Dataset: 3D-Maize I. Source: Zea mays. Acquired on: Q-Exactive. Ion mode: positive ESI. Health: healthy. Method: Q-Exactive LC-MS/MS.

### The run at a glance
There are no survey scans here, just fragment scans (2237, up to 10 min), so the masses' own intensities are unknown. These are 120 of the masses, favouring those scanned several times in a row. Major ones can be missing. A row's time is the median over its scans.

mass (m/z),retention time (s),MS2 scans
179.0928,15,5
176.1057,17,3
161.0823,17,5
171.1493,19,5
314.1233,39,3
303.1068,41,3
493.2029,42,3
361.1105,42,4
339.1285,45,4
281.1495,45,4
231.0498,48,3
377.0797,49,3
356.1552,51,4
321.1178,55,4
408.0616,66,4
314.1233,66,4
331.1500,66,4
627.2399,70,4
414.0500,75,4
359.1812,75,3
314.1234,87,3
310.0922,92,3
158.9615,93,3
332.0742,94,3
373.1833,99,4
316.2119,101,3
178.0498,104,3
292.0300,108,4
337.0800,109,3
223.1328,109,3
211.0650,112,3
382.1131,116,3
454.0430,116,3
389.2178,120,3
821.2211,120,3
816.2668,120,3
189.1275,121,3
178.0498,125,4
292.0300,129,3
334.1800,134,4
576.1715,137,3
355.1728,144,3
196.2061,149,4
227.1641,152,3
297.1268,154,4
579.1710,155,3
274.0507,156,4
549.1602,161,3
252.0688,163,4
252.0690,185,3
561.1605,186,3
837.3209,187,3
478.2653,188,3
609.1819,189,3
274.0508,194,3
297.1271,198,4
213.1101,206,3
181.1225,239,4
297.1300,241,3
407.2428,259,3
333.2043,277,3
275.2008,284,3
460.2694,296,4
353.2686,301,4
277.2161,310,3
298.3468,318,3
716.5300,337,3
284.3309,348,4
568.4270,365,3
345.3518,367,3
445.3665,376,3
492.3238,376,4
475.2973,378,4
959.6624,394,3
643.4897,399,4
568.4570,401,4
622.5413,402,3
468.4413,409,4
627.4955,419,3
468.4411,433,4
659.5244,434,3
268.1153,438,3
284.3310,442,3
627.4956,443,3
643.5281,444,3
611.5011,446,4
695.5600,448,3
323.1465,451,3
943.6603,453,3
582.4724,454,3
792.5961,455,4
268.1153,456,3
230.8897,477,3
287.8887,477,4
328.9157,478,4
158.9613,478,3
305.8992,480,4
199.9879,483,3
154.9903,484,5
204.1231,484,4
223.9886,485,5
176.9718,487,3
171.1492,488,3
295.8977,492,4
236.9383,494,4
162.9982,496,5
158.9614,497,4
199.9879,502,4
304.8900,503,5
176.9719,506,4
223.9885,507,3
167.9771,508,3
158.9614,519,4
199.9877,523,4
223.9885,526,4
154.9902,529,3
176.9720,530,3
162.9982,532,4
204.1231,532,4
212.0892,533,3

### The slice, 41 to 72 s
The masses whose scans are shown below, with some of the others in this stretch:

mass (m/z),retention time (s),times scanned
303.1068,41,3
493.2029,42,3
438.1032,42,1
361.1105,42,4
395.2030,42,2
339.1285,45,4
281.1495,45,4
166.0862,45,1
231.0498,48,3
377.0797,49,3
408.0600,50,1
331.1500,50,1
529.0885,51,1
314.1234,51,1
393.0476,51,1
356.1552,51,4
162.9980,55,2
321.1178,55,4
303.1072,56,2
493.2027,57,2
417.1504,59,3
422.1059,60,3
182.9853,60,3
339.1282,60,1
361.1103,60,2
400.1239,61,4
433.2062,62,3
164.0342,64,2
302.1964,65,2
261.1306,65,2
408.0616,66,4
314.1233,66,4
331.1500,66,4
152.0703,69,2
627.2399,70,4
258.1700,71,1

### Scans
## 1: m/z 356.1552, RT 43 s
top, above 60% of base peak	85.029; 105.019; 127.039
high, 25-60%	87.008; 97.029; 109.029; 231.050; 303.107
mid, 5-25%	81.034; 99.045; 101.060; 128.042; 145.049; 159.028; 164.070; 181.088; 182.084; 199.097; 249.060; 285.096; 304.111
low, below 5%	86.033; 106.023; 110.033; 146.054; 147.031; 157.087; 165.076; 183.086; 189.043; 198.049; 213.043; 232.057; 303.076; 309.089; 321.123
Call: Ion C13H26NO10+, likely [M+NH4]+ of C13H22O10; structure open. (p = 0.99).
Assigned peaks:
m/z 81.034 C5H5O+
m/z 85.029 C4H5O2+
m/z 87.008 C3H3O3+
m/z 97.029 C5H5O2+
m/z 99.045 C5H7O2+
m/z 101.060 C5H9O2+
m/z 105.019 C3H5O4+
m/z 109.029 C6H5O2+
m/z 127.039 C6H7O3+
m/z 145.049 C6H9O4+
m/z 159.028 C6H7O5+
m/z 164.070 C9H10NO2+
m/z 199.097 C10H15O4+
m/z 285.096 C13H17O7+
m/z 303.107 C13H19O8+ (loss of 2 H2O + NH3)

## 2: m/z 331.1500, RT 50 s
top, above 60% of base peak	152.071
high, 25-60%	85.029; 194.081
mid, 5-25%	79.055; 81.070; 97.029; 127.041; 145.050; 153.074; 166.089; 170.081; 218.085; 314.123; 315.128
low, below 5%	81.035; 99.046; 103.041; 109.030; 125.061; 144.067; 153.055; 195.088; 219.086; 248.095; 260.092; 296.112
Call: Composition C14H23N2O7+; not identified further. (p = 1.00).
Assigned peaks:
m/z 79.055 C6H7+
m/z 81.070 C6H9+
m/z 85.029 C4H5O2+
m/z 97.029 C5H5O2+
m/z 145.050 C6H9O4+ (loss of C8H14N2O3)
m/z 152.071 C8H10NO2+ (loss of C6H13NO5)
m/z 170.081 C8H12NO3+ (loss of C6H11NO4)
m/z 194.081 C10H12NO3+ (loss of C4H11NO4)
m/z 195.088 C7H15O6+ (loss of C7H8N2O)
m/z 260.092 C14H14NO4+
m/z 296.112 C14H18NO6+ (loss of H2O + NH3)
m/z 314.123 C14H20NO7+ (loss of NH3)

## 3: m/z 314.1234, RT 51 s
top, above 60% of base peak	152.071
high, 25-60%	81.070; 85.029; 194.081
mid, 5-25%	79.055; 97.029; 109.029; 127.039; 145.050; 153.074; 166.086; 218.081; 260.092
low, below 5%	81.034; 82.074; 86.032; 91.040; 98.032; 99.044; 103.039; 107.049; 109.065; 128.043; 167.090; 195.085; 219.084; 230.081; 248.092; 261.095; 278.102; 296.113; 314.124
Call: Composition C14H20NO7+; not identified further. (p = 1.00).
Assigned peaks:
m/z 79.055 C6H7+
m/z 81.070 C6H9+
m/z 85.029 C4H5O2+
m/z 97.029 C5H5O2+
m/z 109.029 C6H5O2+
m/z 127.039 C6H7O3+ (loss of C8H13NO4)
m/z 145.050 C6H9O4+ (loss of C8H11NO3)
m/z 152.071 C8H10NO2+ (loss of C6H10O5)
m/z 166.086 C9H12NO2+ (loss of C5H8O5)
m/z 194.081 C10H12NO3+ (loss of C4H8O4)
m/z 218.081 C12H12NO3+
m/z 260.092 C14H14NO4+ (loss of 3 H2O)
m/z 314.124 precursor

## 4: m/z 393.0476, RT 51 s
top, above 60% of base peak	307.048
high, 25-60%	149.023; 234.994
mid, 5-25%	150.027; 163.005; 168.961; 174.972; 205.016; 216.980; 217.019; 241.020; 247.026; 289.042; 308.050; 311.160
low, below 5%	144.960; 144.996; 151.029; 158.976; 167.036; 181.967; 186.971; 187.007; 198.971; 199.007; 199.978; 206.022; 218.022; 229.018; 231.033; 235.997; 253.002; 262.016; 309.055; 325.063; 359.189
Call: Neutral losses: C3H2O3 to 307.048.

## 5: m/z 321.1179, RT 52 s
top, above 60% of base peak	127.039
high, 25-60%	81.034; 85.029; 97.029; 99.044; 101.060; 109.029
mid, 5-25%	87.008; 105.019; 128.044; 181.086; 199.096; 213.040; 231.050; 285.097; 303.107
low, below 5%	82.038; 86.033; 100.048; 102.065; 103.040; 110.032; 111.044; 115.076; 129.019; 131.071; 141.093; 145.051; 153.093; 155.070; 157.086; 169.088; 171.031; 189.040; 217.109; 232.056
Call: Comes out with scan 1, and together they fit one molecule, C13H22O10, as [M+NH4]+ there and [M+H-H2O]+ here. The ion is then C13H21O9+.
Assigned peaks:
m/z 81.034 C5H5O+
m/z 85.029 C4H5O2+
m/z 87.008 C3H3O3+
m/z 97.029 C5H5O2+
m/z 99.044 C5H7O2+
m/z 101.060 C5H9O2+
m/z 105.019 C3H5O4+
m/z 109.029 C6H5O2+
m/z 111.044 C6H7O2+
m/z 127.039 C6H7O3+ (loss of C7H14O6)
m/z 157.086 C8H13O3+ (loss of C5H8O6)
m/z 181.086 C10H13O3+ (loss of C3H8O6)
m/z 199.096 C10H15O4+ (loss of C3H6O5)
m/z 231.050 C9H11O7+ (loss of C4H10O2)
m/z 285.097 C13H17O7+ (loss of 2 H2O)
m/z 303.107 C13H19O8+ (loss of H2O)

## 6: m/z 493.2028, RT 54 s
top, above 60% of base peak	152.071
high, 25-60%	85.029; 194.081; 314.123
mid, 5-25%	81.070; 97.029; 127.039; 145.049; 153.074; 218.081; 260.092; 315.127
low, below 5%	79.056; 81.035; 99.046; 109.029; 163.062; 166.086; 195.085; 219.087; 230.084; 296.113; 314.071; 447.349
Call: Ion C20H33N2O12+, likely [M+NH4]+ of C20H29NO12; structure open. (p = 0.97).
Assigned peaks:
m/z 81.070 C6H9+
m/z 85.029 C4H5O2+
m/z 97.029 C5H5O2+
m/z 109.029 C6H5O2+
m/z 127.039 C6H7O3+
m/z 145.049 C6H9O4+
m/z 152.071 C8H10NO2+
m/z 166.086 C9H12NO2+
m/z 194.081 C10H12NO3+
m/z 218.081 C12H12NO3+
m/z 260.092 C14H14NO4+
m/z 296.113 C14H18NO6+ (loss of C6H15NO6)
m/z 314.123 C14H20NO7+ (loss of C6H13NO5)

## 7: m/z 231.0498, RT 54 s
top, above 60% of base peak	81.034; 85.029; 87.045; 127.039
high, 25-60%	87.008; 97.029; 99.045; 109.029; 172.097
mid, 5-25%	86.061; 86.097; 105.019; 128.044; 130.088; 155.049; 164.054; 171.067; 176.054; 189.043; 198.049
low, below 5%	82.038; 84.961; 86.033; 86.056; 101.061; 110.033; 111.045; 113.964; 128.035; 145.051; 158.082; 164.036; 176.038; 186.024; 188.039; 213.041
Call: The ion is best explained as C9H11O7+.
Assigned peaks:
m/z 81.034 C5H5O+ (loss of C4H6O6)
m/z 85.029 C4H5O2+ (loss of C5H6O5)
m/z 87.008 C3H3O3+ (loss of C6H8O4)
m/z 87.045 C4H7O2+ (loss of C5H4O5)
m/z 97.029 C5H5O2+ (loss of C4H6O5)
m/z 99.045 C5H7O2+ (loss of C4H4O5)
m/z 105.019 C3H5O4+ (loss of C6H6O3)
m/z 109.029 C6H5O2+ (loss of C3H6O5)
m/z 127.039 C6H7O3+ (loss of C3H4O4)

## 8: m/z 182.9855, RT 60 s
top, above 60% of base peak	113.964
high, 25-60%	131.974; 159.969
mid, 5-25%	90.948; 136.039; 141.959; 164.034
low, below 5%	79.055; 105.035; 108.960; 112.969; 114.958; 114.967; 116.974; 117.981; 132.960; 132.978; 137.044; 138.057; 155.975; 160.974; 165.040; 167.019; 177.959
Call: Reads as inorganic or metal-containing ion. (p = 0.80)

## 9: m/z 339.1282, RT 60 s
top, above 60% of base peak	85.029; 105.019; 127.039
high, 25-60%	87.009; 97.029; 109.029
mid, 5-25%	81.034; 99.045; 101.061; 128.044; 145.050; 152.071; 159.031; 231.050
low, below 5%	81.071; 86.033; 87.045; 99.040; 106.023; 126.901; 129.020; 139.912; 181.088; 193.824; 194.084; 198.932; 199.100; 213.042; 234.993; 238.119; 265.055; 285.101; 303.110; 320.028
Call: Ion C13H23O10+, likely [M+H]+ of C13H22O10; structure open. (p = 0.99).
Assigned peaks:
m/z 81.034 C5H5O+
m/z 85.029 C4H5O2+
m/z 97.029 C5H5O2+
m/z 99.045 C5H7O2+
m/z 105.019 C3H5O4+
m/z 109.029 C6H5O2+
m/z 127.039 C6H7O3+
m/z 145.050 C6H9O4+ (loss of C7H14O6)

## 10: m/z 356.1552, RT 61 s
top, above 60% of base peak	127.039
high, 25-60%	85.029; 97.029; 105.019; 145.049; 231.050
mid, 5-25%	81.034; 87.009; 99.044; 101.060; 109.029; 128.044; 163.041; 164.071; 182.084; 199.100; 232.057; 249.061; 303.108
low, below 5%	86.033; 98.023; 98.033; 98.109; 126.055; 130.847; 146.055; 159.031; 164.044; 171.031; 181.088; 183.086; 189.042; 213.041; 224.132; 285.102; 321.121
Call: Ion C13H26NO10+, likely [M+NH4]+ of C13H22O10; structure open. (p = 0.98).
Assigned peaks:
m/z 81.034 C5H5O+
m/z 85.029 C4H5O2+
m/z 97.029 C5H5O2+
m/z 99.044 C5H7O2+
m/z 101.060 C5H9O2+
m/z 105.019 C3H5O4+
m/z 109.029 C6H5O2+
m/z 127.039 C6H7O3+
m/z 145.049 C6H9O4+
m/z 164.071 C9H10NO2+
m/z 303.108 C13H19O8+ (loss of 2 H2O + NH3)

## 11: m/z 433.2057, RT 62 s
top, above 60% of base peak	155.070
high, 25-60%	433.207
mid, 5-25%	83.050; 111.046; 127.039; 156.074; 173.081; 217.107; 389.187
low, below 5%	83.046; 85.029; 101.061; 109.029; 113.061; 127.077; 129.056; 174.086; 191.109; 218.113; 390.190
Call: [M+H]+ of C20H32O10; best candidate, uncertain: 1,4,7,14,17,20-hexaoxacyclohexacosane-8,13,21,26-tetrone, O=C1CCCCC(=O)OCCOCCOC(=O)CCCCC(=O)OCCOCCO1. (p = 0.66). Class: Carboxylic acids and derivatives.
Ranked candidates for C20H32O10 [M+H]+:
1,4,7,14,17,20-hexaoxacyclohexacosane-8,13,21,26-tetrone, O=C1CCCCC(=O)OCCOCCOC(=O)CCCCC(=O)OCCOCCO1: 0.66
none of these: 0.34
Assigned peaks:
m/z 83.050 C5H7O+
m/z 127.039 C6H7O3+
m/z 155.070 C8H11O3+
m/z 173.081 C8H13O4+
m/z 217.107 C10H17O5+
m/z 433.207 precursor

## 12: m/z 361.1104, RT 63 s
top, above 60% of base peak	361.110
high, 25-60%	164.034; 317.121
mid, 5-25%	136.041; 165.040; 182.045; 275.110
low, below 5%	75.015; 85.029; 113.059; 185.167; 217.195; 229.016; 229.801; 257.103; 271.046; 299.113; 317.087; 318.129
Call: Appears at about the same time as scan 9, and together they fit one molecule, C13H22O10, as [M+H]+ there and [M+Na]+ here. So this ion is probably C13H22NaO10+.

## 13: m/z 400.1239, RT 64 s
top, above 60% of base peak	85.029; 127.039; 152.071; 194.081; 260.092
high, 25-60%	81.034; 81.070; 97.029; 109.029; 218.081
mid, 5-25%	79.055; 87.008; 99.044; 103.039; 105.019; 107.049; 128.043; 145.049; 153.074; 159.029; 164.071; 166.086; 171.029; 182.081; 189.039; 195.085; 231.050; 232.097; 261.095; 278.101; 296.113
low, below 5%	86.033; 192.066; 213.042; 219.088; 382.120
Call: Composition C17H22NO10+; not identified further. (p = 0.98).
Assigned peaks:
m/z 79.055 C6H7+
m/z 81.034 C5H5O+
m/z 81.070 C6H9+
m/z 85.029 C4H5O2+
m/z 87.008 C3H3O3+
m/z 97.029 C5H5O2+
m/z 99.044 C5H7O2+
m/z 103.039 C4H7O3+
m/z 105.019 C3H5O4+
m/z 107.049 C7H7O+
m/z 109.029 C6H5O2+
m/z 127.039 C6H7O3+
m/z 145.049 C6H9O4+
m/z 152.071 C8H10NO2+
m/z 159.029 C6H7O5+
m/z 164.071 C9H10NO2+
m/z 166.086 C9H12NO2+
m/z 171.029 C7H7O5+
m/z 182.081 C9H12NO3+
m/z 189.039 C7H9O6+
m/z 192.066 C10H10NO3+
m/z 194.081 C10H12NO3+
m/z 218.081 C12H12NO3+ (loss of C5H10O7)
m/z 219.088 C9H15O6+ (loss of C8H7NO4)
m/z 231.050 C9H11O7+ (loss of C8H11NO3)
m/z 232.097 C13H14NO3+ (loss of C4H8O7)
m/z 260.092 C14H14NO4+ (loss of C3H8O6)
m/z 296.113 C14H18NO6+ (loss of C3H4O4)

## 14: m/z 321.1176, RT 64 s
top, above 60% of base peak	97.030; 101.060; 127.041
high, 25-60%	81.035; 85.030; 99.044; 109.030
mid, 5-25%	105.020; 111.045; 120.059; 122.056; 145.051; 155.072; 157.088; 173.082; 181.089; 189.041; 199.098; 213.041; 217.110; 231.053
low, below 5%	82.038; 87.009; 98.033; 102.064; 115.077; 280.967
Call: This mass peaks at the same time as that of scan 1, and the two masses fit one molecule, C13H22O10, as [M+NH4]+ there and [M+H-H2O]+ here. That would make the ion C13H21O9+.

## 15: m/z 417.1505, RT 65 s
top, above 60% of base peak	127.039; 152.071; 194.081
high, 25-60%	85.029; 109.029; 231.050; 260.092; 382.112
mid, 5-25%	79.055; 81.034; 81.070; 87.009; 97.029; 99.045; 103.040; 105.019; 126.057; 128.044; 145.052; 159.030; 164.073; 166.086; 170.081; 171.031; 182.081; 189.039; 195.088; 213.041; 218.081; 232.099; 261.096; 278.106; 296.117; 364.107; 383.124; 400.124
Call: Ion C17H25N2O10+, likely [M+NH4]+ of C17H21NO10; structure open. (p = 0.95).
Ranked candidates for C17H21NO10 [M+NH4]+:
O=C(O)CC(=O)OCC1OC(N2C(=O)C3CC=CCC3C2=O)C(O)C(O)C1O (in silico): 0.12
none of these: 0.88
Assigned peaks:
m/z 79.055 C6H7+
m/z 81.034 C5H5O+
m/z 81.070 C6H9+
m/z 85.029 C4H5O2+
m/z 97.029 C5H5O2+
m/z 99.045 C5H7O2+
m/z 103.040 C4H7O3+
m/z 105.019 C3H5O4+
m/z 109.029 C6H5O2+
m/z 127.039 C6H7O3+
m/z 152.071 C8H10NO2+
m/z 159.030 C6H7O5+
m/z 166.086 C9H12NO2+
m/z 170.081 C8H12NO3+
m/z 182.081 C9H12NO3+
m/z 189.039 C7H9O6+
m/z 194.081 C10H12NO3+
m/z 195.088 C7H15O6+
m/z 218.081 C12H12NO3+ (loss of C5H13NO7)
m/z 231.050 C9H11O7+ (loss of C8H14N2O3)
m/z 260.092 C14H14NO4+
m/z 382.112 C17H20NO9+ (loss of H2O + NH3)
m/z 400.124 C17H22NO10+ (loss of NH3)

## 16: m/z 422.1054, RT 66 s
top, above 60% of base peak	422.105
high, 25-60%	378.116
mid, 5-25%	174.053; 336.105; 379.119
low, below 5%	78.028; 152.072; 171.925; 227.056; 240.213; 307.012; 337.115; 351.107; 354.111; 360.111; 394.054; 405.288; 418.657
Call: Ion C17H21NNaO10+, likely [M+Na]+ of C17H21NO10; structure open. (p = 0.94).
Ranked candidates for C17H21NO10 [M+Na]+:
CC(=O)Nc1ccc(OC2OC(COC(=O)CC(=O)O)C(O)C(O)C2O)cc1 (in silico): 0.07
O=C(O)CC(=O)OCC1OC(Oc2cc3c(cc2O)NCC3)C(O)C(O)C1O (in silico): 0.03
none of these: 0.90
Assigned peaks:
m/z 174.053 C8H9NNaO2+
m/z 227.056 C10H11O6+ (loss of C7H10NNaO4)
m/z 336.105 C14H19NNaO7+ (loss of C3H2O3)
m/z 378.116 C16H21NNaO8+ (loss of CO2)
m/z 422.105 precursor

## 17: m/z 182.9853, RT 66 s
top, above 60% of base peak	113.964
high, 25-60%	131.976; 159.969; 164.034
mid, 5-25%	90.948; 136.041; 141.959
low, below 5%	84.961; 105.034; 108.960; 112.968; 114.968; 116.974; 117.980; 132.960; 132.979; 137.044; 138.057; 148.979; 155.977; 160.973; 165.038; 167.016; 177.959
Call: Reads as inorganic or metal-containing ion. (p = 0.80)

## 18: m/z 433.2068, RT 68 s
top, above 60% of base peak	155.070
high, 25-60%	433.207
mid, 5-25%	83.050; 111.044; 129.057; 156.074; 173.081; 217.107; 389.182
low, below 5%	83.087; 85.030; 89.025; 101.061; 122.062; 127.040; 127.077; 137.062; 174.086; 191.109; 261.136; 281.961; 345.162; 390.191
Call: [M+H]+ of C20H32O10; best candidate, uncertain: 1,4,7,14,17,20-hexaoxacyclohexacosane-8,13,21,26-tetrone, O=C1CCCCC(=O)OCCOCCOC(=O)CCCCC(=O)OCCOCCO1. (p = 0.67). Class: Carboxylic acids and derivatives.
Ranked candidates for C20H32O10 [M+H]+:
1,4,7,14,17,20-hexaoxacyclohexacosane-8,13,21,26-tetrone, O=C1CCCCC(=O)OCCOCCOC(=O)CCCCC(=O)OCCOCCO1: 0.67
none of these: 0.33
Assigned peaks:
m/z 83.050 C5H7O+
m/z 111.044 C6H7O2+
m/z 155.070 C8H11O3+
m/z 173.081 C8H13O4+
m/z 217.107 C10H17O5+
m/z 389.182 C18H29O9+ (loss of C2H4O)
m/z 433.207 precursor

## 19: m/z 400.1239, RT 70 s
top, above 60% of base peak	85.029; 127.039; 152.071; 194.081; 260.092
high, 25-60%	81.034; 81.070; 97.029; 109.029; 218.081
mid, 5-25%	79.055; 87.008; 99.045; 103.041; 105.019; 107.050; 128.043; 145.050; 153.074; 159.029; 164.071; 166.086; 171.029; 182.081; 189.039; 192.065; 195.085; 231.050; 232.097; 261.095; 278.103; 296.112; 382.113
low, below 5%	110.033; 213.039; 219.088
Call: Composition C17H22NO10+; not identified further. (p = 0.98).
Assigned peaks:
m/z 79.055 C6H7+
m/z 81.034 C5H5O+
m/z 81.070 C6H9+
m/z 85.029 C4H5O2+
m/z 87.008 C3H3O3+
m/z 97.029 C5H5O2+
m/z 99.045 C5H7O2+
m/z 105.019 C3H5O4+
m/z 107.050 C7H7O+
m/z 109.029 C6H5O2+
m/z 127.039 C6H7O3+
m/z 145.050 C6H9O4+
m/z 152.071 C8H10NO2+
m/z 159.029 C6H7O5+
m/z 164.071 C9H10NO2+
m/z 166.086 C9H12NO2+
m/z 171.029 C7H7O5+
m/z 182.081 C9H12NO3+
m/z 189.039 C7H9O6+
m/z 192.065 C10H10NO3+
m/z 194.081 C10H12NO3+
m/z 218.081 C12H12NO3+ (loss of C5H10O7)
m/z 219.088 C9H15O6+ (loss of C8H7NO4)
m/z 231.050 C9H11O7+ (loss of C8H11NO3)
m/z 232.097 C13H14NO3+ (loss of C4H8O7)
m/z 260.092 C14H14NO4+ (loss of C3H8O6)
m/z 278.103 C14H16NO5+ (loss of C3H6O5)
m/z 382.113 C17H20NO9+ (loss of H2O)

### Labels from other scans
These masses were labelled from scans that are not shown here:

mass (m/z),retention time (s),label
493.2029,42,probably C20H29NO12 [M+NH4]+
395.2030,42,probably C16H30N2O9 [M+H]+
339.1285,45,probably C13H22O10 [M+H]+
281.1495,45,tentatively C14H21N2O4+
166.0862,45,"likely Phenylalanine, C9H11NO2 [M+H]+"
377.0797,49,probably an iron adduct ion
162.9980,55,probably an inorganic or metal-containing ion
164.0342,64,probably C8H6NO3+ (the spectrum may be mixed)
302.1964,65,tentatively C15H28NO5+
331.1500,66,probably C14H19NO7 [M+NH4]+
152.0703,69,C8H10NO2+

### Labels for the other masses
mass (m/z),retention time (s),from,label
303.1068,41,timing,probably [M+H-2H2O]+ of the molecule that gives 339.1285 (C13H22O10)
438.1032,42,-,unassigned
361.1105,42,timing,probably [M+Na]+ of the molecule that gives 339.1285 (C13H22O10)
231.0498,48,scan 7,C9H11O7+
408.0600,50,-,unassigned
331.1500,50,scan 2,C14H23N2O7+
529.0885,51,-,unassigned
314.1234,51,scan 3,C14H20NO7+
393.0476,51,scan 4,unassigned
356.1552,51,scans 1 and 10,probably C13H22O10 [M+NH4]+
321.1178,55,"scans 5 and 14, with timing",probably [M+H-H2O]+ of the molecule that gives 339.1282 (C13H22O10)
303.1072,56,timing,probably [M+H-2H2O]+ of the molecule that gives 339.1282 (C13H22O10)
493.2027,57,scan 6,probably C20H29NO12 [M+NH4]+
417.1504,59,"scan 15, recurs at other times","probably C17H21NO10 [M+NH4]+ (perhaps background, or a peak's tail)"
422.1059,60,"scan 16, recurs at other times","probably C17H21NO10 [M+Na]+ (perhaps background, or a peak's tail)"
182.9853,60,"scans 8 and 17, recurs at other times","probably an inorganic or metal-containing ion (perhaps background, or a peak's tail)"
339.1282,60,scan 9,probably C13H22O10 [M+H]+
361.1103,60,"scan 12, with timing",probably [M+Na]+ of the molecule that gives 339.1282 (C13H22O10)
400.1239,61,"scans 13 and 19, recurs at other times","C17H22NO10+ (perhaps background, or a peak's tail)"
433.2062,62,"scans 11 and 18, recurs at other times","tentatively 1,4,7,14,17,20-hexaoxacyclohexacosane-8,13,21,26-tetrone, C20H32O10 [M+H]+, usually a lab contaminant (perhaps background, or a peak's tail)"
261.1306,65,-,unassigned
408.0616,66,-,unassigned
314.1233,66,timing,probably [M+H]+ of the molecule that gives 331.1500 (C14H19NO7)
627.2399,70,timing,probably [2M+H]+ of the molecule that gives 331.1500 (C14H19NO7)
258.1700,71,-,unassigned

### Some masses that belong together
- At 45 s, 3 masses probably come from one molecule, C13H22O10: 339.1285 [M+H]+, 361.1105 [M+Na]+ and 303.1068 [M+H-2H2O]+.
- At 60 s, 4 masses probably come from one molecule, C13H22O10: 339.1282 [M+H]+, 361.1103 [M+Na]+, 321.1178 [M+H-H2O]+ and 303.1072 [M+H-2H2O]+.
- At 66 s, 3 masses probably come from one molecule, C14H19NO7: 331.1500 [M+NH4]+, 314.1233 [M+H]+ and 627.2399 [2M+H]+.